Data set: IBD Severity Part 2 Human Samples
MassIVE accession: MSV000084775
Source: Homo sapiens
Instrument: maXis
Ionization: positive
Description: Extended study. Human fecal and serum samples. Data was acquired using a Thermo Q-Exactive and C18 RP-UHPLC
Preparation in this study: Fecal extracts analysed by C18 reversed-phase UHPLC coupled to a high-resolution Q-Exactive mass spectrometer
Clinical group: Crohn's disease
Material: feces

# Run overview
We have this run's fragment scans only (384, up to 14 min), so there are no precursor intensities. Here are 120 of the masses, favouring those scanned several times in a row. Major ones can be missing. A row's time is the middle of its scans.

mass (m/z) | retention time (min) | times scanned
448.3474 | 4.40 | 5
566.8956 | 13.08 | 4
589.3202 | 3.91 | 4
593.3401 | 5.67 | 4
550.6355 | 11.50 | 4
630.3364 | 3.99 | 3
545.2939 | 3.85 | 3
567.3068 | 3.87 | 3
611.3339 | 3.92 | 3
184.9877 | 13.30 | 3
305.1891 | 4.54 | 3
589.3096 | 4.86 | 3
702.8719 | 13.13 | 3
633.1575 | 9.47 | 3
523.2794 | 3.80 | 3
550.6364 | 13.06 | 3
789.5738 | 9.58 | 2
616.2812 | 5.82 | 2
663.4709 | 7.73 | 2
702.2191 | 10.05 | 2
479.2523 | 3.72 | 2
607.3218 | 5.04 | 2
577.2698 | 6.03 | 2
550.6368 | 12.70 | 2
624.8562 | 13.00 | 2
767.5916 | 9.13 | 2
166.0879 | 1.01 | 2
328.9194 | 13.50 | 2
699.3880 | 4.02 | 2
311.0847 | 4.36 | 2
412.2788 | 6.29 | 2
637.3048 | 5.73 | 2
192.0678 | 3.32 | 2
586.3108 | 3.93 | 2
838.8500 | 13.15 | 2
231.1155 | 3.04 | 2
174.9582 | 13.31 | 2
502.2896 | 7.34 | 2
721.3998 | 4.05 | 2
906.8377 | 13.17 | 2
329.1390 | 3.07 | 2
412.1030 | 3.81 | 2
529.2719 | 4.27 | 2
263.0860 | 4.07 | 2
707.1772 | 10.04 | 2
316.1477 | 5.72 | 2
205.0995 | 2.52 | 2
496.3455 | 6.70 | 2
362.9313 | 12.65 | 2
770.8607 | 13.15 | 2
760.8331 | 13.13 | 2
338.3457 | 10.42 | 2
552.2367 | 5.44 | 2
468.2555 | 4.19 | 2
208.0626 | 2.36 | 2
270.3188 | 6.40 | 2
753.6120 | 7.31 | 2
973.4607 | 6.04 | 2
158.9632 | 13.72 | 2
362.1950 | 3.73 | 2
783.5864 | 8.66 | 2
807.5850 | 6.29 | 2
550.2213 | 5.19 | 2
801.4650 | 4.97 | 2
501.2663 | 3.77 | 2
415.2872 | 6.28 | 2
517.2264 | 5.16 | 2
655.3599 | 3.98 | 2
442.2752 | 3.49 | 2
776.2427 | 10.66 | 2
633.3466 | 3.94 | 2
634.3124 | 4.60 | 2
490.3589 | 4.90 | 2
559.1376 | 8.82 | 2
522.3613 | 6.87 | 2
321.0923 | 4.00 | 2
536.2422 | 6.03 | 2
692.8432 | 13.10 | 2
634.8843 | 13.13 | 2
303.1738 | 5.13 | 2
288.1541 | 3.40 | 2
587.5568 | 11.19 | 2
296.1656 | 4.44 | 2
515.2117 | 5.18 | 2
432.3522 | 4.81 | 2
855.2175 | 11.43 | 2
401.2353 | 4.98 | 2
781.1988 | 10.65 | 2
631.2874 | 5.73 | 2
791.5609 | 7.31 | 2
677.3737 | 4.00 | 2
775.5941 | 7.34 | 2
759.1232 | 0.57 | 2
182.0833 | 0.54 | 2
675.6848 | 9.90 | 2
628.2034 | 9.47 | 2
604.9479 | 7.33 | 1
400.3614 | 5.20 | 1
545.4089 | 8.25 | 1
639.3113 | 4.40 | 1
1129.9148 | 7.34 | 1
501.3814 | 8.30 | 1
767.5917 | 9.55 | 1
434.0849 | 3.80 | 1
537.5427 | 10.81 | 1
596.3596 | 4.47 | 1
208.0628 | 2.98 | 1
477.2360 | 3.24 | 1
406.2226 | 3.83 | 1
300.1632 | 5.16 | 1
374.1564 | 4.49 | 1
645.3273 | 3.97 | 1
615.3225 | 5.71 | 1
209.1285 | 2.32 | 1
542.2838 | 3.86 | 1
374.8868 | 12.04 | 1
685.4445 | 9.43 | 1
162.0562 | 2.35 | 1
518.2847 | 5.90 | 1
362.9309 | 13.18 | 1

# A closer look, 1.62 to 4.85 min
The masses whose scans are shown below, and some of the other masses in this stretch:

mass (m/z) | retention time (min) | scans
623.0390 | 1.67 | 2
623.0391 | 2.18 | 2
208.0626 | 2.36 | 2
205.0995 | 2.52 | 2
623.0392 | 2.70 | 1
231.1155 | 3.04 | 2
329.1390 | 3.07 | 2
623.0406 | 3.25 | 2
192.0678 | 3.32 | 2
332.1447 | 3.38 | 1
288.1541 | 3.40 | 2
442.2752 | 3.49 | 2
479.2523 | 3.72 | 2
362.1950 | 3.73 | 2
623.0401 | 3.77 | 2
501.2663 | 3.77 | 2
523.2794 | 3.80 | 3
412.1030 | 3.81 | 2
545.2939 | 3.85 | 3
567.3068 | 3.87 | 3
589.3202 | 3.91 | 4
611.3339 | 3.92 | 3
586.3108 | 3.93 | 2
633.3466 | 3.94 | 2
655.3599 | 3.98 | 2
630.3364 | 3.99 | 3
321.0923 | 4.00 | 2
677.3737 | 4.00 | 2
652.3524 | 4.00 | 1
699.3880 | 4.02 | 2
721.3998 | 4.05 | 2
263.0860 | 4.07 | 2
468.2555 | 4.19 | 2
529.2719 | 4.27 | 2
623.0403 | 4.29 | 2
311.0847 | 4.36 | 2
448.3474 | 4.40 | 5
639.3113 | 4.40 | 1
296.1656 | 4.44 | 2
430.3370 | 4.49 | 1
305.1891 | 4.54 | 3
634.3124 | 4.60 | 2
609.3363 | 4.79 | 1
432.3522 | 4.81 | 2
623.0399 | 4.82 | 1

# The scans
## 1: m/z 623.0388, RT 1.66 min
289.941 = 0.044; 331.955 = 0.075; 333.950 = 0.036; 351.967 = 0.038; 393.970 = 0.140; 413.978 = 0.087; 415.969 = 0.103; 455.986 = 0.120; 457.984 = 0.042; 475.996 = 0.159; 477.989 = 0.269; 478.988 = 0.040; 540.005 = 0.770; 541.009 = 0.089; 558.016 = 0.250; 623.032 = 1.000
Likely inorganic or metal-containing ion. A better scan would help confirm this. Confidence 0.77.

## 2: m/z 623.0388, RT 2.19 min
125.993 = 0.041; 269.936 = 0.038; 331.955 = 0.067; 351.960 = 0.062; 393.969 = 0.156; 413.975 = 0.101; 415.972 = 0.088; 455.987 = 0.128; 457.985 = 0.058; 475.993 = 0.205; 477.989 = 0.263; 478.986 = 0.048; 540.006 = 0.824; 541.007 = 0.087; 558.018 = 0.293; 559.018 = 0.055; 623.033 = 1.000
Likely inorganic or metal-containing ion. A better scan would help confirm this. Confidence 0.77.

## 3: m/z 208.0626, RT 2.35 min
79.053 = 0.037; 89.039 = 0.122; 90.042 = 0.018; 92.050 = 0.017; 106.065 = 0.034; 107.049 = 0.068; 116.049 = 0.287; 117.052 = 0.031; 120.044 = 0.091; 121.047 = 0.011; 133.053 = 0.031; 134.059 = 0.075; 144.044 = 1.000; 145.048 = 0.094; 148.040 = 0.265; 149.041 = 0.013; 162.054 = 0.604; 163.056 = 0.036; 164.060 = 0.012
Ion C10H10NO4+, likely [M+H]+ of C10H9NO4; structure open. Confidence 0.98.
Annotated peaks: 162.054: C9H8NO2+; 148.040: C8H6NO2+; 144.044: C9H6NO+; 134.059: C8H8NO+; 120.044: C7H6NO+; 116.049: C8H6N+; 107.049: C7H7O+; 89.039: C7H5+
Structure candidates for C10H9NO4 [M+H]+, most likely first: 2-(6-hydroxy-2-oxo-1,3-dihydroindol-3-yl)acetic acid, O=C(O)CC1C(=O)Nc2cc(O)ccc21 (0.22); 2-(5-hydroxy-2-oxo-1,3-dihydroindol-3-yl)acetic acid, O=C(O)CC1C(=O)Nc2ccc(O)cc21 (in silico) (0.10); 2-(7-hydroxy-2-oxo-1,3-dihydroindol-3-yl)acetic acid, O=C(O)CC1C(=O)Nc2c(O)cccc21 (0.05); other (0.63)

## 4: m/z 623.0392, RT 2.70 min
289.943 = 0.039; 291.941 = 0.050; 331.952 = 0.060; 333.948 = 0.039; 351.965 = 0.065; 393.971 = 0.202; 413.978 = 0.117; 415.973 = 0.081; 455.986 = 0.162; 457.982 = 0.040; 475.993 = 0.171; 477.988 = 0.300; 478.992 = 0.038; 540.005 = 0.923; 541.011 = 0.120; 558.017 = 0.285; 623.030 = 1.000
Likely inorganic or metal-containing ion. A better scan would help confirm this. Confidence 0.76.

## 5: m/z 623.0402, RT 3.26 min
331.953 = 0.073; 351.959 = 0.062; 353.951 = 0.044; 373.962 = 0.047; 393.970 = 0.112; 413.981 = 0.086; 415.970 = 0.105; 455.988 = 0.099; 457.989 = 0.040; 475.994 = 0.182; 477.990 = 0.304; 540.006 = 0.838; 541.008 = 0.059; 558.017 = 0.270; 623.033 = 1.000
Likely inorganic or metal-containing ion. A better scan would help confirm this. Confidence 0.75.

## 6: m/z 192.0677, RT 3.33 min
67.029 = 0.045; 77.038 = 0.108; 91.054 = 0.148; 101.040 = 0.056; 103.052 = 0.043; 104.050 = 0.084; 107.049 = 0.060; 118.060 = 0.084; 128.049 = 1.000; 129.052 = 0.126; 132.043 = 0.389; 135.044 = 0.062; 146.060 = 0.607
Likely calcium adduct ion: CaC7H12N4+. Confidence 0.59.

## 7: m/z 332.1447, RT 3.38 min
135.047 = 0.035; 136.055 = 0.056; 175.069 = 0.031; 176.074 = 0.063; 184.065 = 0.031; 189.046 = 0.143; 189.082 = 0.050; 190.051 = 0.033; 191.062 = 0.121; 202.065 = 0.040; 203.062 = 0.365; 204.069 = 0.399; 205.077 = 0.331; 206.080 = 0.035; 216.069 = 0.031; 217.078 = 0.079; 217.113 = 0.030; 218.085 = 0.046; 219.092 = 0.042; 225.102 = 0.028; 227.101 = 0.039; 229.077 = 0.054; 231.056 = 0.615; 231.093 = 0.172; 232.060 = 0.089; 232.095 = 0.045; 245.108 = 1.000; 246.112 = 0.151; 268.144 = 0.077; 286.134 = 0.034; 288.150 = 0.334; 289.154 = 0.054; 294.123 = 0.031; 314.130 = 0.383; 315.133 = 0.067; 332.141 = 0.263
Ion C17H19FN3O3+, likely [M+H]+ of C17H18FN3O3; structure open. Confidence 0.80.
Annotated peaks: 332.141: precursor; 314.130: C17H17FN3O2+; 288.150: C16H19FN3O+; 231.056: C12H8FN2O2+; 217.078: C12H10FN2O+; 203.062: C11H8FN2O+; 191.062: C10H8FN2O+; 189.082: C11H10FN2+; 189.046: C10H6FN2O+; 136.055: C8H7FN+

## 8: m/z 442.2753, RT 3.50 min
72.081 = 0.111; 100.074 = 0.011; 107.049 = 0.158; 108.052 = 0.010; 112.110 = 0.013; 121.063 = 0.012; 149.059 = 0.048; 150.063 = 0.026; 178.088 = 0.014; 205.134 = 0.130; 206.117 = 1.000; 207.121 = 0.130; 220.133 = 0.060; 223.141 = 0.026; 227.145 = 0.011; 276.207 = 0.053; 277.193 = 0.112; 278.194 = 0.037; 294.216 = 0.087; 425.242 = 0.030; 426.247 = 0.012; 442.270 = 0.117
Ion C25H36N3O4+, likely [M+H]+ of C25H35N3O4; structure open. Confidence 0.87.
Annotated peaks: 442.270: precursor; 294.216: C16H28N3O2+; 276.207: C16H26N3O+; 220.133: C13H18NO2+; 206.117: C12H16NO2+; 205.134: C12H17N2O+; 149.059: C9H9O2+; 107.049: C7H7O+; 72.081: C4H10N+
Structure candidates for C25H35N3O4 [M+H]+, most likely first: NCCCCN(CCCNC(=O)CCc1ccc(O)cc1)C(=O)CCc1ccc(O)cc1 (in silico) (0.11); O=C(CCc1ccc(O)cc1)NCCCCNCCCNC(=O)CCc1ccc(O)cc1 (in silico) (0.05); other (0.84)

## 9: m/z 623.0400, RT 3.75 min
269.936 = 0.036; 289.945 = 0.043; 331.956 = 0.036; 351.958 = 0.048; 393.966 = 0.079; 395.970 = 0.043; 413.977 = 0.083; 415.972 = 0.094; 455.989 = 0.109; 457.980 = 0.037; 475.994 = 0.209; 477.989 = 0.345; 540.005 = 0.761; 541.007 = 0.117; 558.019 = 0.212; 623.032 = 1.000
Likely inorganic or metal-containing ion. A better scan would help confirm this. Confidence 0.76.

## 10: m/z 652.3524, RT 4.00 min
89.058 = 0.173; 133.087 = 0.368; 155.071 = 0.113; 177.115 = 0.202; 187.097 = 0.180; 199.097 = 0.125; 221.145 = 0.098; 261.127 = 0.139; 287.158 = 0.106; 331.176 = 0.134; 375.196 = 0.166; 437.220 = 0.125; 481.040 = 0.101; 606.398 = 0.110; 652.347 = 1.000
Tentative composition C30H54NO14+. The call may need more than this one scan. Confidence 0.61.
Annotated peaks: 652.347: precursor; 375.196: C18H31O8+; 261.127: C19H17O+; 199.097: C10H15O4+; 187.097: C9H15O4+; 155.071: C8H11O3+; 133.087: C6H13O3+; 89.058: C4H9O2+

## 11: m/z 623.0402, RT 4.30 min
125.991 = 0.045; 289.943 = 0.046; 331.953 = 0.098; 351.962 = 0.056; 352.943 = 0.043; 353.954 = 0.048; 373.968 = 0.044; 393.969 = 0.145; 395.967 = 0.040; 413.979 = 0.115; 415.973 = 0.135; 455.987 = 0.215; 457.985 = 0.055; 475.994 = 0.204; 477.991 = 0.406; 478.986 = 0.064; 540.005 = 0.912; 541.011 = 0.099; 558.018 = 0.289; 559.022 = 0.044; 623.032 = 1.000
Likely inorganic or metal-containing ion. A better scan would help confirm this. Confidence 0.77.

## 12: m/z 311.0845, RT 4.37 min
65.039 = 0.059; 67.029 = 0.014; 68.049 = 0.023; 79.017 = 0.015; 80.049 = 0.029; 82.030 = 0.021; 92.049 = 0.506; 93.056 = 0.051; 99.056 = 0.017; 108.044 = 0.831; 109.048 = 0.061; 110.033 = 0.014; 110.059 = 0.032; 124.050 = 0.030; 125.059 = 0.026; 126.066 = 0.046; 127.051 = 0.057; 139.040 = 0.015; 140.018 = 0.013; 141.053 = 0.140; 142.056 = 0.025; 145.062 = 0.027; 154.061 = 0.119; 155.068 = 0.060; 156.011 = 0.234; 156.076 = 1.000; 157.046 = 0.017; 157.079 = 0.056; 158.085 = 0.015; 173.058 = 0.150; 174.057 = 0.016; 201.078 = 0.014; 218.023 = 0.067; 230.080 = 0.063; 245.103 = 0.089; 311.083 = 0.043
[M+H]+ of C12H14N4O4S; best candidate, uncertain: Sulfadimethoxine, COc1cc(NS(=O)(=O)c2ccc(N)cc2)nc(OC)n1. A better scan would help confirm this. Confidence 0.58.
Annotated peaks: 311.083: precursor; 245.103: C12H13N4O2+; 218.023: C6H8N3O4S+; 156.076: C6H10N3O2+; 156.011: C6H6NO2S+; 155.068: C8H11O3+; 154.061: C6H8N3O2+; 141.053: C7H9O3+; 127.051: C5H7N2O2+; 126.066: C5H8N3O+; 108.044: C6H6NO+; 93.056: C3H9O3+; 92.049: C6H6N+; 65.039: C5H5+
Structure candidates for C12H14N4O4S [M+H]+, most likely first: Sulfadimethoxine, COc1cc(NS(=O)(=O)c2ccc(N)cc2)nc(OC)n1 (0.58); sulphamoprine, COc1cc(OC)nc(NS(=O)(=O)c2ccc(N)cc2)n1 (0.07); Sulfadoxine, COc1ncnc(NS(=O)(=O)c2ccc(N)cc2)c1OC (0.04); other (0.31)

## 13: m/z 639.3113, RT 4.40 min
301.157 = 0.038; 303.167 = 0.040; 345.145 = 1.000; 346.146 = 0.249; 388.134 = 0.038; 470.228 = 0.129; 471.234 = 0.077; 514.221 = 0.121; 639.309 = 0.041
Ion C33H43N4O9+, likely [M+H]+ of C33H42N4O9; structure open. Confidence 0.77. Class: Tetrapyrroles and derivatives.

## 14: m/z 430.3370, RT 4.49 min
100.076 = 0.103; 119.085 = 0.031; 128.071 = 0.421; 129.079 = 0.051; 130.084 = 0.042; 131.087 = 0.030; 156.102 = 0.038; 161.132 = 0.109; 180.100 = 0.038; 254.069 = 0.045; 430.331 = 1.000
Ion C27H44NO3+, likely [M+H]+ of C27H43NO3; structure open. A better scan would help confirm this. Confidence 0.79.
Annotated peaks: 430.331: precursor; 180.100: C10H14NO2+; 161.132: C12H17+; 156.102: C8H14NO2+; 128.071: C6H10NO2+; 119.085: C9H11+; 100.076: C5H10NO+

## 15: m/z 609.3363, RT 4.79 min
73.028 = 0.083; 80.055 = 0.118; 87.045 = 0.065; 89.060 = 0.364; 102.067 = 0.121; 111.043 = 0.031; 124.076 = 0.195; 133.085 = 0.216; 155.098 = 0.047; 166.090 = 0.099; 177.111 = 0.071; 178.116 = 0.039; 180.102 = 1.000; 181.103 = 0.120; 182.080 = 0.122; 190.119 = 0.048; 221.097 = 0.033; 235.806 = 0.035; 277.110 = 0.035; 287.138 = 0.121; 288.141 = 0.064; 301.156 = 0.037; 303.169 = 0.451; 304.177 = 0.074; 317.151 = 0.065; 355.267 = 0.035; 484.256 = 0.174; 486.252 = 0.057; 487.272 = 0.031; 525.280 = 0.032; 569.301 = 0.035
Ion C33H45N4O7+, likely [M+H]+ of C33H44N4O7; structure open. Confidence 0.78.
Annotated peaks: 486.252: C26H36N3O6+; 484.256: C30H34N3O3+; 288.141: C13H22NO6+; 287.138: C16H19N2O3+; 182.080: C9H12NO3+; 180.102: C10H14NO2+; 124.076: C7H10NO+; 87.045: C4H7O2+; 73.028: C3H5O2+

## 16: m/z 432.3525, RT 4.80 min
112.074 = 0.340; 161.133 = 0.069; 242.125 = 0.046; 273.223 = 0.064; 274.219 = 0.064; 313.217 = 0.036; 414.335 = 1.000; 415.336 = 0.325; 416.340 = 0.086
[M+H]+ of C27H45NO3; a weak lead is CC1CNC2C(C)C3C(CC4C5CCC6CC(O)CCC6(C)C5CCC43C)OC2(O)C1 or something close to it. Confidence 0.51. Class: Steroids and steroid derivatives.
Annotated peaks: 414.335: C27H44NO2+; 273.223: C19H29O+; 161.133: C12H17+; 112.074: C6H10NO+
Structure candidates for C27H45NO3 [M+H]+, most likely first: CC1CNC2C(C)C3C(CC4C5CCC6CC(O)CCC6(C)C5CCC43C)OC2(O)C1 (0.35); CC1CNC2(CC1O)OC1CC3C4CCC5CC(O)CCC5(C)C4CCC3(C)C1C2C (0.06); Peimine, CC1CCC2N(C1)CC1C3CC4C(CC(O)C5CC(O)CCC54C)C3CCC1C2(C)O (0.03); other (0.56)

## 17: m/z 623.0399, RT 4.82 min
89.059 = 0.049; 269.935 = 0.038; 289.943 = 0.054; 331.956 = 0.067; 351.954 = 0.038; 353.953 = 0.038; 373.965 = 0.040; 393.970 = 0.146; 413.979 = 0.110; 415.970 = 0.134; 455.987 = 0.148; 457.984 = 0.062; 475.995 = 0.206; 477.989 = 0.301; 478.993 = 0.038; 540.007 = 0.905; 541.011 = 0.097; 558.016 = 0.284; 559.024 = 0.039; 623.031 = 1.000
Likely inorganic or metal-containing ion. A better scan would help confirm this. Confidence 0.76.

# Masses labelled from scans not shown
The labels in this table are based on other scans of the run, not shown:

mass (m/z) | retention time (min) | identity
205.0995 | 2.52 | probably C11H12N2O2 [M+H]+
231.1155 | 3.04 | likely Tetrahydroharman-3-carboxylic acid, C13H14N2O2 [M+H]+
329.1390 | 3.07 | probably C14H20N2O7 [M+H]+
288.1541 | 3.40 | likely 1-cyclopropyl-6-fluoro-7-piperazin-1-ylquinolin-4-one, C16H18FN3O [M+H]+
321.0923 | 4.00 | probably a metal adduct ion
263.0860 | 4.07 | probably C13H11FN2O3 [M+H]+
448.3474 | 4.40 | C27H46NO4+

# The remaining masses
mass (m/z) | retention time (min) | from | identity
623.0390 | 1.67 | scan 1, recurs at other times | probably an inorganic or metal-containing ion (perhaps background, or a peak's tail)
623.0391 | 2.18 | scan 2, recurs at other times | probably an inorganic or metal-containing ion (perhaps background, or a peak's tail)
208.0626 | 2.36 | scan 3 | probably C10H9NO4 [M+H]+
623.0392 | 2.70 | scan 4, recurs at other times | probably an inorganic or metal-containing ion (perhaps background, or a peak's tail)
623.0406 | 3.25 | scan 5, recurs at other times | probably an inorganic or metal-containing ion (perhaps background, or a peak's tail)
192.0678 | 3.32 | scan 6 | probably a calcium adduct ion
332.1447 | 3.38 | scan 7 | probably C17H18FN3O3 [M+H]+
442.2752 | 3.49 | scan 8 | probably C25H35N3O4 [M+H]+
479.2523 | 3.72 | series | likely an ethoxylated polymer, one of a series 44.026 Da apart in neutral mass
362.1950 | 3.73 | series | likely an ethoxylated polymer, one of a series 44.026 Da apart in neutral mass
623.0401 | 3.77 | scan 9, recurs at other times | probably an inorganic or metal-containing ion (perhaps background, or a peak's tail)
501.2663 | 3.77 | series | likely an ethoxylated polymer, one of a series 44.026 Da apart in neutral mass
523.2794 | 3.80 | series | likely an ethoxylated polymer, one of a series 44.026 Da apart in neutral mass
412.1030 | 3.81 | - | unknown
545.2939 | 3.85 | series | likely an ethoxylated polymer, one of a series 44.026 Da apart in neutral mass
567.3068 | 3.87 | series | likely an ethoxylated polymer, one of a series 44.026 Da apart in neutral mass
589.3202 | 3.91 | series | likely an ethoxylated polymer, one of a series 44.026 Da apart in neutral mass
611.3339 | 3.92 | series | likely an ethoxylated polymer, one of a series 44.026 Da apart in neutral mass
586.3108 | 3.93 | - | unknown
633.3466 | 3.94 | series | likely an ethoxylated polymer, one of a series 44.026 Da apart in neutral mass
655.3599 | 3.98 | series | likely an ethoxylated polymer, one of a series 44.026 Da apart in neutral mass
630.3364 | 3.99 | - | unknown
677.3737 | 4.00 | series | likely an ethoxylated polymer, one of a series 44.026 Da apart in neutral mass
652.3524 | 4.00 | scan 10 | tentatively C30H54NO14+
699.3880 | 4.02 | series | likely an ethoxylated polymer, one of a series 44.026 Da apart in neutral mass
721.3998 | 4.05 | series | likely an ethoxylated polymer, one of a series 44.026 Da apart in neutral mass
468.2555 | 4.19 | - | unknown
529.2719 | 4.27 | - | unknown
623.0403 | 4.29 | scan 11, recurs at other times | probably an inorganic or metal-containing ion (perhaps background, or a peak's tail)
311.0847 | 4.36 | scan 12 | tentatively Sulfadimethoxine, C12H14N4O4S [M+H]+, often an added standard
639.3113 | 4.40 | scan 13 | probably C33H42N4O9 [M+H]+
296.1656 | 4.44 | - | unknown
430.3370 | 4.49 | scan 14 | probably C27H43NO3 [M+H]+
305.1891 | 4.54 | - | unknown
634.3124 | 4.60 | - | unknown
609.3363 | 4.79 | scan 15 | probably C33H44N4O7 [M+H]+
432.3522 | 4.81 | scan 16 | tentatively CC1CNC2C(C)C3C(CC4C5CCC6CC(O)CCC6(C)C5CCC43C)OC2(O)C1 or an isomer, C27H45NO3 [M+H]+
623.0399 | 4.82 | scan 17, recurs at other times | probably an inorganic or metal-containing ion (perhaps background, or a peak's tail)